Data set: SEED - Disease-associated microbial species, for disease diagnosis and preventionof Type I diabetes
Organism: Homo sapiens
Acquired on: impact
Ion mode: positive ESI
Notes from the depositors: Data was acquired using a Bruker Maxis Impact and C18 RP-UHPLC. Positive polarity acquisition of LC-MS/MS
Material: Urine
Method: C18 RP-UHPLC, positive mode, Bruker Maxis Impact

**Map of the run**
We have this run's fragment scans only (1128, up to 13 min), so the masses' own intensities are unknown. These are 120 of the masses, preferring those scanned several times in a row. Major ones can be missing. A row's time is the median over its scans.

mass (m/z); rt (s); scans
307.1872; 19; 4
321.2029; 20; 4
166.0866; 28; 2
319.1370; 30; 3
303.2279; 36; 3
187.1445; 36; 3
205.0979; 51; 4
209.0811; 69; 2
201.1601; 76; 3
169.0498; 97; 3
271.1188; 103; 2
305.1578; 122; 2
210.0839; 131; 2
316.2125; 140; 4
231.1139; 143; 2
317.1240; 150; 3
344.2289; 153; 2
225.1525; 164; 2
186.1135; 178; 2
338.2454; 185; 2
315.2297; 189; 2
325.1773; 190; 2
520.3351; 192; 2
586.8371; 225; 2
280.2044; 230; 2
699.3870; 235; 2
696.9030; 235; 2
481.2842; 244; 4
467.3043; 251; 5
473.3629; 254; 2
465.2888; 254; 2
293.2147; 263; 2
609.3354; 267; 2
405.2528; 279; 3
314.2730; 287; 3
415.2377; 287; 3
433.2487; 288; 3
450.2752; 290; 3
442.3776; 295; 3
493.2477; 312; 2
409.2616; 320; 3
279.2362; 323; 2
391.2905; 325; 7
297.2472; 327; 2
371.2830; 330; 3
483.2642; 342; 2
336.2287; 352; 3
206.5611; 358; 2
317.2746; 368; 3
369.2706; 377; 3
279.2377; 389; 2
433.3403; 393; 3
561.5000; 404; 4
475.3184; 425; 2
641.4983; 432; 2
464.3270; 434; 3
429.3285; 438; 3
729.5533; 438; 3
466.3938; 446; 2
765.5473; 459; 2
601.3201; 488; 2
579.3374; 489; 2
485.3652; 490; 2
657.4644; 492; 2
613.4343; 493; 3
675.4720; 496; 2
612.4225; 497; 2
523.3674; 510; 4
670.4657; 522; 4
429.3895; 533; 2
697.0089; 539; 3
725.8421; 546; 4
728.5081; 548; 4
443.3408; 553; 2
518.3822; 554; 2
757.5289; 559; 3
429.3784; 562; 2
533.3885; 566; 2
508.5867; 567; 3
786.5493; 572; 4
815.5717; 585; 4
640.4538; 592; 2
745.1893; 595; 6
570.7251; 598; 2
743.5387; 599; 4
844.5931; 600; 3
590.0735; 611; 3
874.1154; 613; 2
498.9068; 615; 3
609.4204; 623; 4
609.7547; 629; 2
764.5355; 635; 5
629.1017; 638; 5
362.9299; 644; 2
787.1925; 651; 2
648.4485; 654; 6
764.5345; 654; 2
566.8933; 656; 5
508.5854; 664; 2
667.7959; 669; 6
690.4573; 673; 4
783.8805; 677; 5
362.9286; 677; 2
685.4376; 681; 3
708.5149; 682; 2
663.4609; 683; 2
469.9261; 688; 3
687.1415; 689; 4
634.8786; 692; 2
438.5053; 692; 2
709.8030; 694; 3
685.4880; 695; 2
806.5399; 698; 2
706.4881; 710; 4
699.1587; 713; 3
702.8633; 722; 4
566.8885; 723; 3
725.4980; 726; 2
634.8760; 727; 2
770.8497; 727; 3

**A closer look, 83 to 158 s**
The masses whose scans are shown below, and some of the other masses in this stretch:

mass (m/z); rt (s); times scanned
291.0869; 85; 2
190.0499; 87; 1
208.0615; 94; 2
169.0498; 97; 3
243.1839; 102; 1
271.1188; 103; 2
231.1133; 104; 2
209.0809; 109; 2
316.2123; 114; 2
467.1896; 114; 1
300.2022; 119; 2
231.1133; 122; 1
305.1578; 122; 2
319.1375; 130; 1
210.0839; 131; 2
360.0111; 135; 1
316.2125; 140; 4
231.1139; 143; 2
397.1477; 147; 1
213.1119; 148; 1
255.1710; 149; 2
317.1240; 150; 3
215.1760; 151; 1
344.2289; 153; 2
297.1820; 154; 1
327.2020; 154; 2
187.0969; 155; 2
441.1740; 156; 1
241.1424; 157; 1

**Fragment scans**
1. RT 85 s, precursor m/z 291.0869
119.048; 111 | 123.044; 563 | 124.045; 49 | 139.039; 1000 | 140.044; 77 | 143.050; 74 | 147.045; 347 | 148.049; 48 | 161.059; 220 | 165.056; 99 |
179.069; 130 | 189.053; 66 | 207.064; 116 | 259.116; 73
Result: Composition C15H15O6+; not identified further. This scan alone may not settle the call. (p = 0.97).
Peak formulas, by exact mass:
123.044 C7H7O2+
139.039 C7H7O3+
143.050 C10H7O+
147.045 C9H7O2+
161.059 C10H9O2+
165.056 C9H9O3+

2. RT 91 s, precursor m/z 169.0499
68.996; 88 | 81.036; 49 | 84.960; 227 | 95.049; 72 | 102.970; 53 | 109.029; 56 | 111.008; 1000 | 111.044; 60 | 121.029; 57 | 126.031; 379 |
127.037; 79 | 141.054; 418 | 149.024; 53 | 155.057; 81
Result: Tentatively 2,6-Dimethoxyquinone, COC1=CC(=O)C=C(OC)C1=O (C8H8O4, [M+H]+). (p = 0.59). Likely class: Organooxygen compounds.
Peak formulas, by exact mass:
95.049 C6H7O+
109.029 C6H5O2+
111.008 C5H3O3+
111.044 C6H7O2+
121.029 C7H5O2+
126.031 C6H6O3+•
141.054 C7H9O3+
Possible structures for C8H8O4 [M+H]+ (probability):
2,6-Dimethoxyquinone, COC1=CC(=O)C=C(OC)C1=O, p=59%
2,5-Dimethoxy-1,4-benzoquinone, COC1=CC(=O)C(OC)=CC1=O, p=14%
4,5-dimethoxycyclohexa-3,5-diene-1,2-dione, COC1=CC(=O)C(=O)C=C1OC, p=5%
3,5-dimethoxycyclohexa-3,5-diene-1,2-dione, COC1=CC(=O)C(=O)C(OC)=C1, p=4%
not listed, p=18%

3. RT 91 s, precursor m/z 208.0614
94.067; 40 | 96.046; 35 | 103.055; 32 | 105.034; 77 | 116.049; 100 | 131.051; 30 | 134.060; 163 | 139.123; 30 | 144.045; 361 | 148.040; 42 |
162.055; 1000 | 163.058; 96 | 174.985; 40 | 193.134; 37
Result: Likely formula C10H9NO4 ([M+H]+, ion C10H10NO4+). (p = 0.97). Likely class: Indoles and derivatives.
Peak formulas, by exact mass:
105.034 C7H5O+
116.049 C8H6N+
134.060 C8H8NO+
144.045 C9H6NO+
148.040 C8H6NO2+
162.055 C9H8NO2+
Possible structures for C10H9NO4 [M+H]+ (probability):
2-(7-hydroxy-2-oxo-1,3-dihydroindol-3-yl)acetic acid, O=C(O)CC1C(=O)Nc2c(O)cccc21, p=14%
2-(6-hydroxy-2-oxo-1,3-dihydroindol-3-yl)acetic acid, O=C(O)CC1C(=O)Nc2cc(O)ccc21, p=5%
2-(5-hydroxy-2-oxo-1,3-dihydroindol-3-yl)acetic acid, O=C(O)CC1C(=O)Nc2ccc(O)cc21 (in silico), p=3%
not listed, p=78%

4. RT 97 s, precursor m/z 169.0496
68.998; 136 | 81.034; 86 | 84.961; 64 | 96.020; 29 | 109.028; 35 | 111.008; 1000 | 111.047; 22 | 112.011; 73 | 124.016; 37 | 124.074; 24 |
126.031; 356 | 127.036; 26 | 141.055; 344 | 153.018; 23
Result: Tentatively 2,6-Dimethoxyquinone, COC1=CC(=O)C=C(OC)C1=O (C8H8O4, [M+H]+). (p = 0.60). Likely class: Organooxygen compounds.
Peak formulas, by exact mass:
68.998 C3HO2+
81.034 C5H5O+
111.008 C5H3O3+
126.031 C6H6O3+•
141.055 C7H9O3+
Possible structures for C8H8O4 [M+H]+ (probability):
2,6-Dimethoxyquinone, COC1=CC(=O)C=C(OC)C1=O, p=60%
2,5-Dimethoxy-1,4-benzoquinone, COC1=CC(=O)C(OC)=CC1=O, p=14%
4,5-dimethoxycyclohexa-3,5-diene-1,2-dione, COC1=CC(=O)C(=O)C=C1OC, p=5%
3,5-dimethoxycyclohexa-3,5-diene-1,2-dione, COC1=CC(=O)C(=O)C(OC)=C1, p=4%
not listed, p=17%

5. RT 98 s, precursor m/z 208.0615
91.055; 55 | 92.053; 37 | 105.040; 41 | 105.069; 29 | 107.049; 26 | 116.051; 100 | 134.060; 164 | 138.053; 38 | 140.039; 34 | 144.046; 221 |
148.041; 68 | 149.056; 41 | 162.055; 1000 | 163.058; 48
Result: Likely formula C10H9NO4 ([M+H]+, ion C10H10NO4+). (p = 0.98). Likely class: Indoles and derivatives.
Peak formulas, by exact mass:
91.055 C7H7+
116.051 C8H6N+
134.060 C8H8NO+
144.046 C9H6NO+
162.055 C9H8NO2+
Possible structures for C10H9NO4 [M+H]+ (probability):
2-(7-hydroxy-2-oxo-1,3-dihydroindol-3-yl)acetic acid, O=C(O)CC1C(=O)Nc2c(O)cccc21, p=14%
2-(6-hydroxy-2-oxo-1,3-dihydroindol-3-yl)acetic acid, O=C(O)CC1C(=O)Nc2cc(O)ccc21, p=5%
2-(5-hydroxy-2-oxo-1,3-dihydroindol-3-yl)acetic acid, O=C(O)CC1C(=O)Nc2ccc(O)cc21 (in silico), p=3%
not listed, p=78%

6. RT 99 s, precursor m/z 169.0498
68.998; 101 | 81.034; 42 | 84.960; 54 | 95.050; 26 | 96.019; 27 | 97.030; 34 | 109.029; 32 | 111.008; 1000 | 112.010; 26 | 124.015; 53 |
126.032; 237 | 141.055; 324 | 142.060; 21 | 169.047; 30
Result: Composition C8H9O4+; not identified further. (p = 1.00). Likely class: Organooxygen compounds.
Peak formulas, by exact mass:
68.998 C3HO2+
81.034 C5H5O+
111.008 C5H3O3+
126.032 C6H6O3+•
141.055 C7H9O3+

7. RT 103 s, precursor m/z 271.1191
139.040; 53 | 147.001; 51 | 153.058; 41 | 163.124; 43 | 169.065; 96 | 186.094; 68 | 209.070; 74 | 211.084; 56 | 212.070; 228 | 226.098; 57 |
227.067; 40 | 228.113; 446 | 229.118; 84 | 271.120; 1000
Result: Mass differences fit HNCO to 228.113, CH3NO to 226.098. By mass alone: 139.040 C7H7O3+. No formula scored well. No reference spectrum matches.

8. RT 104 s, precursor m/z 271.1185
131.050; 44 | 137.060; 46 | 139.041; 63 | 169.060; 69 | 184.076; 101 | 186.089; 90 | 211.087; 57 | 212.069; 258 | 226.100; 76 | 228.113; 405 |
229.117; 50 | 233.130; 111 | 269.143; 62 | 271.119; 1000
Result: Composition C14H15N4O2+; not identified further. (p = 0.95).
Peak formulas, by exact mass:
131.050 C9H7O+
137.060 C8H9O2+
184.076 C12H10NO+
211.087 C13H11N2O+
212.069 C11H8N4O+•
228.113 C13H14N3O+
271.119 precursor

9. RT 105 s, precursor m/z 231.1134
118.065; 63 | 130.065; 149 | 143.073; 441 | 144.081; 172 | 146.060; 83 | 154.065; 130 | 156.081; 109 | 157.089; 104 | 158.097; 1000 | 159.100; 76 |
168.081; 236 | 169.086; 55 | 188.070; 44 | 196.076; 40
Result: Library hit: Tetrahydroharman-3-carboxylic acid; C13H14N2O2; [M+H]+; CC1NC(C(=O)O)Cc2c1[nH]c1ccccc21. Stereochemistry is not determined. Class: Harmala alkaloids.
Peak formulas, by exact mass:
118.065 C8H8N+
130.065 C9H8N+ indolylmethyl (quinolinium)
143.073 C10H9N+•
144.081 C10H10N+
146.060 C9H8NO+
154.065 C11H8N+
156.081 C11H10N+
157.089 C11H11N+•
158.097 C11H12N+
168.081 C12H10N+
188.070 C11H10NO2+
196.076 C13H10NO+

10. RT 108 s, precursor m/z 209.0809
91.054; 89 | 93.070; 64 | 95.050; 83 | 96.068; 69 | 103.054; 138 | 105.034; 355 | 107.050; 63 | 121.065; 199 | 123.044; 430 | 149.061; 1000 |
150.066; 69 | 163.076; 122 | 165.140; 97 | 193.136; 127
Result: Composition C11H13O4+; not identified further. (p = 0.99).
Peak formulas, by exact mass:
91.054 C7H7+
93.070 C7H9+
95.050 C6H7O+
103.054 C8H7+
105.034 C7H5O+
107.050 C7H7O+
121.065 C8H9O+
123.044 C7H7O2+
149.061 C9H9O2+
163.076 C10H11O2+

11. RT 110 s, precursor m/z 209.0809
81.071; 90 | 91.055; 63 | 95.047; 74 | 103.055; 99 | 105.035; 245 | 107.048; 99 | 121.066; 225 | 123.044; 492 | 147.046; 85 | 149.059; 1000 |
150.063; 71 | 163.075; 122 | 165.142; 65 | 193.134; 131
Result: Composition C11H13O4+; not identified further. This scan alone may not settle the call. (p = 0.97).
Peak formulas, by exact mass:
81.071 C6H9+
91.055 C7H7+
103.055 C8H7+
107.048 C7H7O+
121.066 C8H9O+
123.044 C7H7O2+
149.059 C9H9O2+
163.075 C10H11O2+

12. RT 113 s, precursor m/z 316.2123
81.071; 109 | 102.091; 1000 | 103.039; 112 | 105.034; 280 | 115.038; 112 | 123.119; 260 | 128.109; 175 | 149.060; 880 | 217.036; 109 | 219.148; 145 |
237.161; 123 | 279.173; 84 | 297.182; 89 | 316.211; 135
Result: Tentative composition C16H30NO5+. (p = 0.66).
Peak formulas, by exact mass:
81.071 C6H9+
103.039 C4H7O3+
105.034 C7H5O+
115.038 C5H7O3+
149.060 C9H9O2+
316.211 precursor

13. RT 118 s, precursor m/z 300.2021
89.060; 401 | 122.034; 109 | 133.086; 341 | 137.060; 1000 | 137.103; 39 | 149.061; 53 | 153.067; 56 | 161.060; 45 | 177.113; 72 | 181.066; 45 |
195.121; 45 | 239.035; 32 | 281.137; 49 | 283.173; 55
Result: [M+NH4]+ of C12H26O7, probably Hexaethylene glycol, OCCOCCOCCOCCOCCOCCO. This scan alone may not settle the call. (p = 0.78).
Peak formulas, by exact mass:
89.060 C4H9O2+
133.086 C6H13O3+
137.060 C8H9O2+
149.061 C9H9O2+
Possible structures for C12H26O7 [M+NH4]+ (probability):
Hexaethylene glycol, OCCOCCOCCOCCOCCOCCO, p=78%
not listed, p=22%

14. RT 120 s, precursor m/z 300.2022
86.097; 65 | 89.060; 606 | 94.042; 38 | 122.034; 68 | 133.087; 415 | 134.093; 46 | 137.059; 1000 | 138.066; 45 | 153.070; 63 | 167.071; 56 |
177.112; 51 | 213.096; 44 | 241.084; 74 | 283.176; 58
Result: C12H26O7, seen as [M+NH4]+; assigned to Hexaethylene glycol, OCCOCCOCCOCCOCCOCCO. (p = 0.91). Likely class: Organooxygen compounds.
Peak formulas, by exact mass:
89.060 C4H9O2+
133.087 C6H13O3+
137.059 C8H9O2+
213.096 C7H17O7+
283.176 C12H27O7+
Possible structures for C12H26O7 [M+NH4]+ (probability):
Hexaethylene glycol, OCCOCCOCCOCCOCCOCCO, p=91%
not listed, p=9%

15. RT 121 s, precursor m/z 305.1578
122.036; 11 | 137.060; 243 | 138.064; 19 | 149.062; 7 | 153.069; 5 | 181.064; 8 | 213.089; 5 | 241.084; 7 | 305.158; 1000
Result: Appears at about the same time as scan 13, and together they fit one molecule, C12H26O7, as [M+NH4]+ there and [M+Na]+ here. [M+Na]+ of C12H26O7, probably Hexaethylene glycol, OCCOCCOCCOCCOCCOCCO. This ion alone may not settle the call. (p = 0.78).
Peak formulas, by exact mass:
137.060 C8H9O2+
305.158 precursor

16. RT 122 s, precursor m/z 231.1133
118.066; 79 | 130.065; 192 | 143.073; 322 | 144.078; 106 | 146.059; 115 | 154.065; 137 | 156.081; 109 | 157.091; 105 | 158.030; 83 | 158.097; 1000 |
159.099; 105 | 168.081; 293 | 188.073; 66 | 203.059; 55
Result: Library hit: Tetrahydroharman-3-carboxylic acid; C13H14N2O2; [M+H]+; CC1NC(C(=O)O)Cc2c1[nH]c1ccccc21. (Harmala alkaloids).
Peak formulas, by exact mass:
118.066 C8H8N+
130.065 C9H8N+ indolylmethyl (quinolinium)
143.073 C10H9N+•
154.065 C11H8N+
156.081 C11H10N+
158.097 C11H12N+
168.081 C12H10N+

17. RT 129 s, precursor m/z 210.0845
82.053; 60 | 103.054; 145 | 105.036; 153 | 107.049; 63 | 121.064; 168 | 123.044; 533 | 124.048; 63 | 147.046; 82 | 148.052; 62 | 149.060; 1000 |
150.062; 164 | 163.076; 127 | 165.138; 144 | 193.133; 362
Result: Tentative composition C11H13O4+. The selected precursor is its M+1 isotope peak. (p = 0.76)

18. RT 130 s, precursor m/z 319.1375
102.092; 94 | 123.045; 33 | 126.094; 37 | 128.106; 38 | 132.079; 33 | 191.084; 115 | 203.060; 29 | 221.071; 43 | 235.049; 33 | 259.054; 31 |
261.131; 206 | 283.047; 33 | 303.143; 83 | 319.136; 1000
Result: By mass alone: 123.045 C7H7O2+. No formula scored well. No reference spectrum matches.

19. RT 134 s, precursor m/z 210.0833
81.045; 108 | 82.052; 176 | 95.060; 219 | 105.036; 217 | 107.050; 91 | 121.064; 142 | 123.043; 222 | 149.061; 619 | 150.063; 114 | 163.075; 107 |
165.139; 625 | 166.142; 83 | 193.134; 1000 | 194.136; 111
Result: By mass alone: 95.060 C5H7N2+, 81.045 C4H5N2+. No formula scored well. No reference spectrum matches.

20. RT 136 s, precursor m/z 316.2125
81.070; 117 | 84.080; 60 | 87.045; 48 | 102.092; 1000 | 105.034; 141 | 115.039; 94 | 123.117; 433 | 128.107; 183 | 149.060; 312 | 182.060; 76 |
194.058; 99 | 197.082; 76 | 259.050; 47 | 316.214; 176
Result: Likely formula C16H29NO5 ([M+H]+, ion C16H30NO5+). (p = 0.85). Likely class: Fatty Acyls.
Peak formulas, by exact mass:
81.070 C6H9+
84.080 C5H10N+
87.045 C4H7O2+
102.092 C5H12NO+
105.034 C7H5O+
115.039 C5H7O3+
123.117 C9H15+
128.107 C7H14NO+
149.060 C9H9O2+
316.214 precursor
Possible structures for C16H29NO5 [M+H]+ (probability):
COC(=O)CCC(=O)OCCN1C(C)(C)CC(O)CC1(C)C, p=21%
COC(=O)CCC(=O)OC1CC(C)(C)N(CCO)C(C)(C)C1 (in silico), p=6%
not listed, p=73%

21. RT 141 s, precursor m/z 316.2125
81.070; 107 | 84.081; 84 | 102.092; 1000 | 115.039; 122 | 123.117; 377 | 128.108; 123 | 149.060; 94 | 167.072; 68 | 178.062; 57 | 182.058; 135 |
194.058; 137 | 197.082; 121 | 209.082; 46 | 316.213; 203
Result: A weak lead: CAR 9:1;O, C16H29NO5, [M+H]+. This scan alone may not settle the call. (p = 0.63).
Peak formulas, by exact mass:
81.070 C6H9+
84.081 C5H10N+
102.092 C5H12NO+
115.039 C5H7O3+
123.117 C9H15+
128.108 C7H14NO+
149.060 C9H9O2+
167.072 C9H11O3+
316.213 precursor

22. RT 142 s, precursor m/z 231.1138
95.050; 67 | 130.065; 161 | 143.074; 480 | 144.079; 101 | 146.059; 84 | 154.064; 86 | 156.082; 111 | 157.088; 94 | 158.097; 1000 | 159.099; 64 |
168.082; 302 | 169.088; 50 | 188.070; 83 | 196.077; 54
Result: [M+H]+ of Tetrahydroharman-3-carboxylic acid (C13H14N2O2); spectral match. CC1NC(C(=O)O)Cc2c1[nH]c1ccccc21 No standard was run, so an isomer is possible. Belongs to Harmala alkaloids.
Peak formulas, by exact mass:
130.065 C9H8N+ indolylmethyl (quinolinium)
143.074 C10H9N+•
156.082 C11H10N+
158.097 C11H12N+
168.082 C12H10N+
188.070 C11H10NO2+
196.077 C13H10NO+

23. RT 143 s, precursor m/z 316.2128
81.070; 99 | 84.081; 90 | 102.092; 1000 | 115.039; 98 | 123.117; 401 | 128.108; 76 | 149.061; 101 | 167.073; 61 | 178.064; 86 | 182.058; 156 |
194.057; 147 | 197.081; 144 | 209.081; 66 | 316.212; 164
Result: A weak lead: CAR 9:1;O, C16H29NO5, [M+H]+. This scan alone may not settle the call. (p = 0.62).
Peak formulas, by exact mass:
81.070 C6H9+
84.081 C5H10N+
102.092 C5H12NO+
115.039 C5H7O3+
123.117 C9H15+
128.108 C7H14NO+
149.061 C9H9O2+
316.212 precursor

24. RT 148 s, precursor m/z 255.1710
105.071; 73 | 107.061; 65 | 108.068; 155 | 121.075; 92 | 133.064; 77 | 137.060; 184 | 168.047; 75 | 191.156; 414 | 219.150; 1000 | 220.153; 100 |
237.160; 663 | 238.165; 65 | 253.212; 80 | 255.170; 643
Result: Likely formula C13H22N2O3 ([M+H]+, ion C13H23N2O3+). (p = 0.94). Likely class: Hydroxy acids and derivatives.
Peak formulas, by exact mass:
105.071 C8H9+
107.061 C6H7N2+
108.068 C6H8N2+•
133.064 C9H9O+
137.060 C8H9O2+
191.156 C12H19N2+
219.150 C13H19N2O+
237.160 C13H21N2O2+
255.170 precursor

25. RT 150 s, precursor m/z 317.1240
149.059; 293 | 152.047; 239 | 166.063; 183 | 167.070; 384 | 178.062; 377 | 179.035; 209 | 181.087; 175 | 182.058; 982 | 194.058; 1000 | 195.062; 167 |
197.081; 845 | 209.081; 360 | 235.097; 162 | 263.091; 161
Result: Likely formula C14H20O8 ([M+H]+, ion C14H21O8+). (p = 0.94).
Peak formulas, by exact mass:
149.059 C9H9O2+
152.047 C8H8O3+•
166.063 C9H10O3+•
167.070 C9H11O3+
178.062 C10H10O3+•
181.087 C10H13O3+
182.058 C9H10O4+•
194.058 C10H10O4+•
197.081 C10H13O4+
209.081 C11H13O4+
235.097 C13H15O4+
263.091 C14H15O5+

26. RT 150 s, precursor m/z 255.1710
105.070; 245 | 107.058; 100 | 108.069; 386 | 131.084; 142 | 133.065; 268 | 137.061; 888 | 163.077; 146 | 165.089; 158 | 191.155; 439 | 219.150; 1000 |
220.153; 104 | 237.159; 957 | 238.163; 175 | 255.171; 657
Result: Likely formula C13H22N2O3 ([M+H]+, ion C13H23N2O3+). (p = 0.80).
Peak formulas, by exact mass:
105.070 C8H9+
108.069 C6H8N2+•
133.065 C9H9O+
137.061 C8H9O2+
191.155 C12H19N2+
219.150 C13H19N2O+
237.159 C13H21N2O2+
255.171 precursor

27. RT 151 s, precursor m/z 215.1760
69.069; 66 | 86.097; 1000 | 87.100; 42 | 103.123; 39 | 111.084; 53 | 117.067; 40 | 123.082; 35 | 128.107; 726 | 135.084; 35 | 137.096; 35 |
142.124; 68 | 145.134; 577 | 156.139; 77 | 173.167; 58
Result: Likely formula C11H22N2O2 ([M+H]+, ion C11H23N2O2+). (p = 0.96). Likely class: Carboxylic acids and derivatives.
Peak formulas, by exact mass:
69.069 C5H9+
86.097 C5H12N+
128.107 C7H14NO+
145.134 C7H17N2O+
156.139 C9H18NO+
173.167 C9H21N2O+
Possible structures for C11H22N2O2 [M+H]+ (probability):
CCCC(=O)NCCCCCNC(C)=O (in silico), p=20%
not listed, p=80%

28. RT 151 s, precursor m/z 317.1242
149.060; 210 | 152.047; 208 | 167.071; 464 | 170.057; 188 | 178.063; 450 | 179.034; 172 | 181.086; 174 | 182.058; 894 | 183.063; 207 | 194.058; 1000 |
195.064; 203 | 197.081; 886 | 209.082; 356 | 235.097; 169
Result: Likely formula C14H20O8 ([M+H]+, ion C14H21O8+). (p = 0.94).
Peak formulas, by exact mass:
149.060 C9H9O2+
152.047 C8H8O3+•
167.071 C9H11O3+
170.057 C8H10O4+•
178.063 C10H10O3+•
181.086 C10H13O3+
182.058 C9H10O4+•
194.058 C10H10O4+•
197.081 C10H13O4+
209.082 C11H13O4+
235.097 C13H15O4+

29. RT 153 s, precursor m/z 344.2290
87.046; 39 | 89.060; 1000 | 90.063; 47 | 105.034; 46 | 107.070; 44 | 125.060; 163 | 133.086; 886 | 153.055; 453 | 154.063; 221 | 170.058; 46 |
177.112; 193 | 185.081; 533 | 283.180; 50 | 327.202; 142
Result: [M+NH4]+ of C14H30O8, probably heptaethylene glycol, OCCOCCOCCOCCOCCOCCOCCO. (p = 0.85). Likely class: Organooxygen compounds.
Peak formulas, by exact mass:
89.060 C4H9O2+
105.034 C7H5O+
107.070 C4H11O3+
125.060 C7H9O2+
133.086 C6H13O3+
153.055 C8H9O3+
154.063 C8H10O3+•
177.112 C8H17O4+
185.081 C9H13O4+
327.202 C14H31O8+
Possible structures for C14H30O8 [M+NH4]+ (probability):
heptaethylene glycol, OCCOCCOCCOCCOCCOCCOCCO, p=85%
not listed, p=15%

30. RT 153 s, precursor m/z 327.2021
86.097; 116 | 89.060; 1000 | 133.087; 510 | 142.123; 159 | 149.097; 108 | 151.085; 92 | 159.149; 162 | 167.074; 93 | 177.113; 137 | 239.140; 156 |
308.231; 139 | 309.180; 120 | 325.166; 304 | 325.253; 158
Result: Comes out with scan 29, and the two masses fit one molecule, C14H30O8, as [M+NH4]+ there and [M+H]+ here. Without that clue: By mass alone: 149.097 C10H13O+, 89.060 C4H9O2+, 86.097 C5H12N+. No formula scored well. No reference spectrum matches.

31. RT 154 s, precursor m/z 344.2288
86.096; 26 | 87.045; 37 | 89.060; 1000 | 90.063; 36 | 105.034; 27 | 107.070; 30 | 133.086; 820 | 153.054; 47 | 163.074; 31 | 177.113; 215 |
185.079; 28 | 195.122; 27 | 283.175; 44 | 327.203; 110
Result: C14H30O8, seen as [M+NH4]+; assigned to heptaethylene glycol, OCCOCCOCCOCCOCCOCCOCCO. (p = 0.94). Likely class: Organooxygen compounds.
Peak formulas, by exact mass:
89.060 C4H9O2+
133.086 C6H13O3+
177.113 C8H17O4+
283.175 C12H27O7+
327.203 C14H31O8+
Possible structures for C14H30O8 [M+NH4]+ (probability):
heptaethylene glycol, OCCOCCOCCOCCOCCOCCOCCO, p=94%
not listed, p=6%

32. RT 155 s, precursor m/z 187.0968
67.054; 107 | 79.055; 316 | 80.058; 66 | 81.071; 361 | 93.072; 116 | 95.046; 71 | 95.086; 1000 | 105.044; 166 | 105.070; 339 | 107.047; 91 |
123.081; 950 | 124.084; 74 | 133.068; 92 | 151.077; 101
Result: Likely formula C9H14O4 ([M+H]+, ion C9H15O4+). (p = 0.98).
Peak formulas, by exact mass:
67.054 C5H7+
79.055 C6H7+
81.071 C6H9+
95.086 C7H11+
105.070 C8H9+
123.081 C8H11O+
151.077 C9H11O2+

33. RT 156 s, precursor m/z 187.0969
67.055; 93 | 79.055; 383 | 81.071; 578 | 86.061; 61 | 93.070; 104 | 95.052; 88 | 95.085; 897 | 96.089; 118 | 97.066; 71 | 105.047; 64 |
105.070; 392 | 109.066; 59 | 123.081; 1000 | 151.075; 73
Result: Likely formula C9H14O4 ([M+H]+, ion C9H15O4+). (p = 0.98).
Peak formulas, by exact mass:
67.055 C5H7+
79.055 C6H7+
81.071 C6H9+
93.070 C7H9+
95.085 C7H11+
97.066 C6H9O+
105.070 C8H9+
109.066 C7H9O+
123.081 C8H11O+
151.075 C9H11O2+

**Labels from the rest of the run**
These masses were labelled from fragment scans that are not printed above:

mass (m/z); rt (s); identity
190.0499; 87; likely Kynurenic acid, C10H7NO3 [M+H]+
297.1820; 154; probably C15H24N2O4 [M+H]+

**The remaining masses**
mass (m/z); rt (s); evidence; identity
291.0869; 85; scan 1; probably C15H15O6+
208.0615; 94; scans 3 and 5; probably C10H9NO4 [M+H]+
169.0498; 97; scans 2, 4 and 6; tentatively 2,6-Dimethoxyquinone, C8H8O4 [M+H]+
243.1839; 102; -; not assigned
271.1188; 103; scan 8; C14H15N4O2+
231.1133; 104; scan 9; putatively Tetrahydroharman-3-carboxylic acid, C13H14N2O2 [M+H]+
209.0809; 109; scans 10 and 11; C11H13O4+
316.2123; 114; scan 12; tentatively C16H30NO5+
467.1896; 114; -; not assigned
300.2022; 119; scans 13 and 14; likely Hexaethylene glycol, C12H26O7 [M+NH4]+, usually a lab contaminant
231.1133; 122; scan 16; putatively Tetrahydroharman-3-carboxylic acid, C13H14N2O2 [M+H]+
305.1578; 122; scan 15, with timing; probably [M+Na]+ of the molecule that gives 300.2022 (likely Hexaethylene glycol), usually a lab contaminant
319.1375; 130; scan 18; not assigned
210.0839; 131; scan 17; perhaps an isotope peak of C11H13O4+
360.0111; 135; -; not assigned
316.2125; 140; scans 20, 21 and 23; tentatively CAR 9:1;O, C16H29NO5 [M+H]+
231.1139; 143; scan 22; putatively Tetrahydroharman-3-carboxylic acid, C13H14N2O2 [M+H]+
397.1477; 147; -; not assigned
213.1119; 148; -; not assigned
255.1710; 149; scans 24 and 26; probably C13H22N2O3 [M+H]+
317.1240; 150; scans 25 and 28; probably C14H20O8 [M+H]+
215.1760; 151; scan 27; probably C11H22N2O2 [M+H]+
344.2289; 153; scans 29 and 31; likely heptaethylene glycol, C14H30O8 [M+NH4]+, usually a lab contaminant
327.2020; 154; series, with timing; probably [M+H]+ of the molecule that gives 344.2289 (likely heptaethylene glycol), usually a lab contaminant
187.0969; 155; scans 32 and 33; probably C9H14O4 [M+H]+
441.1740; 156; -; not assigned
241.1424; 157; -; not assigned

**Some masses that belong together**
- At 119 s, 2 masses probably come from one molecule, likely Hexaethylene glycol (C12H26O7), usually a lab contaminant: 300.2022 [M+NH4]+ and 305.1578 [M+Na]+.
- At 153 s, 2 masses probably come from one molecule, likely heptaethylene glycol (C14H30O8), usually a lab contaminant: 344.2289 [M+NH4]+ and 327.2020 [M+H]+.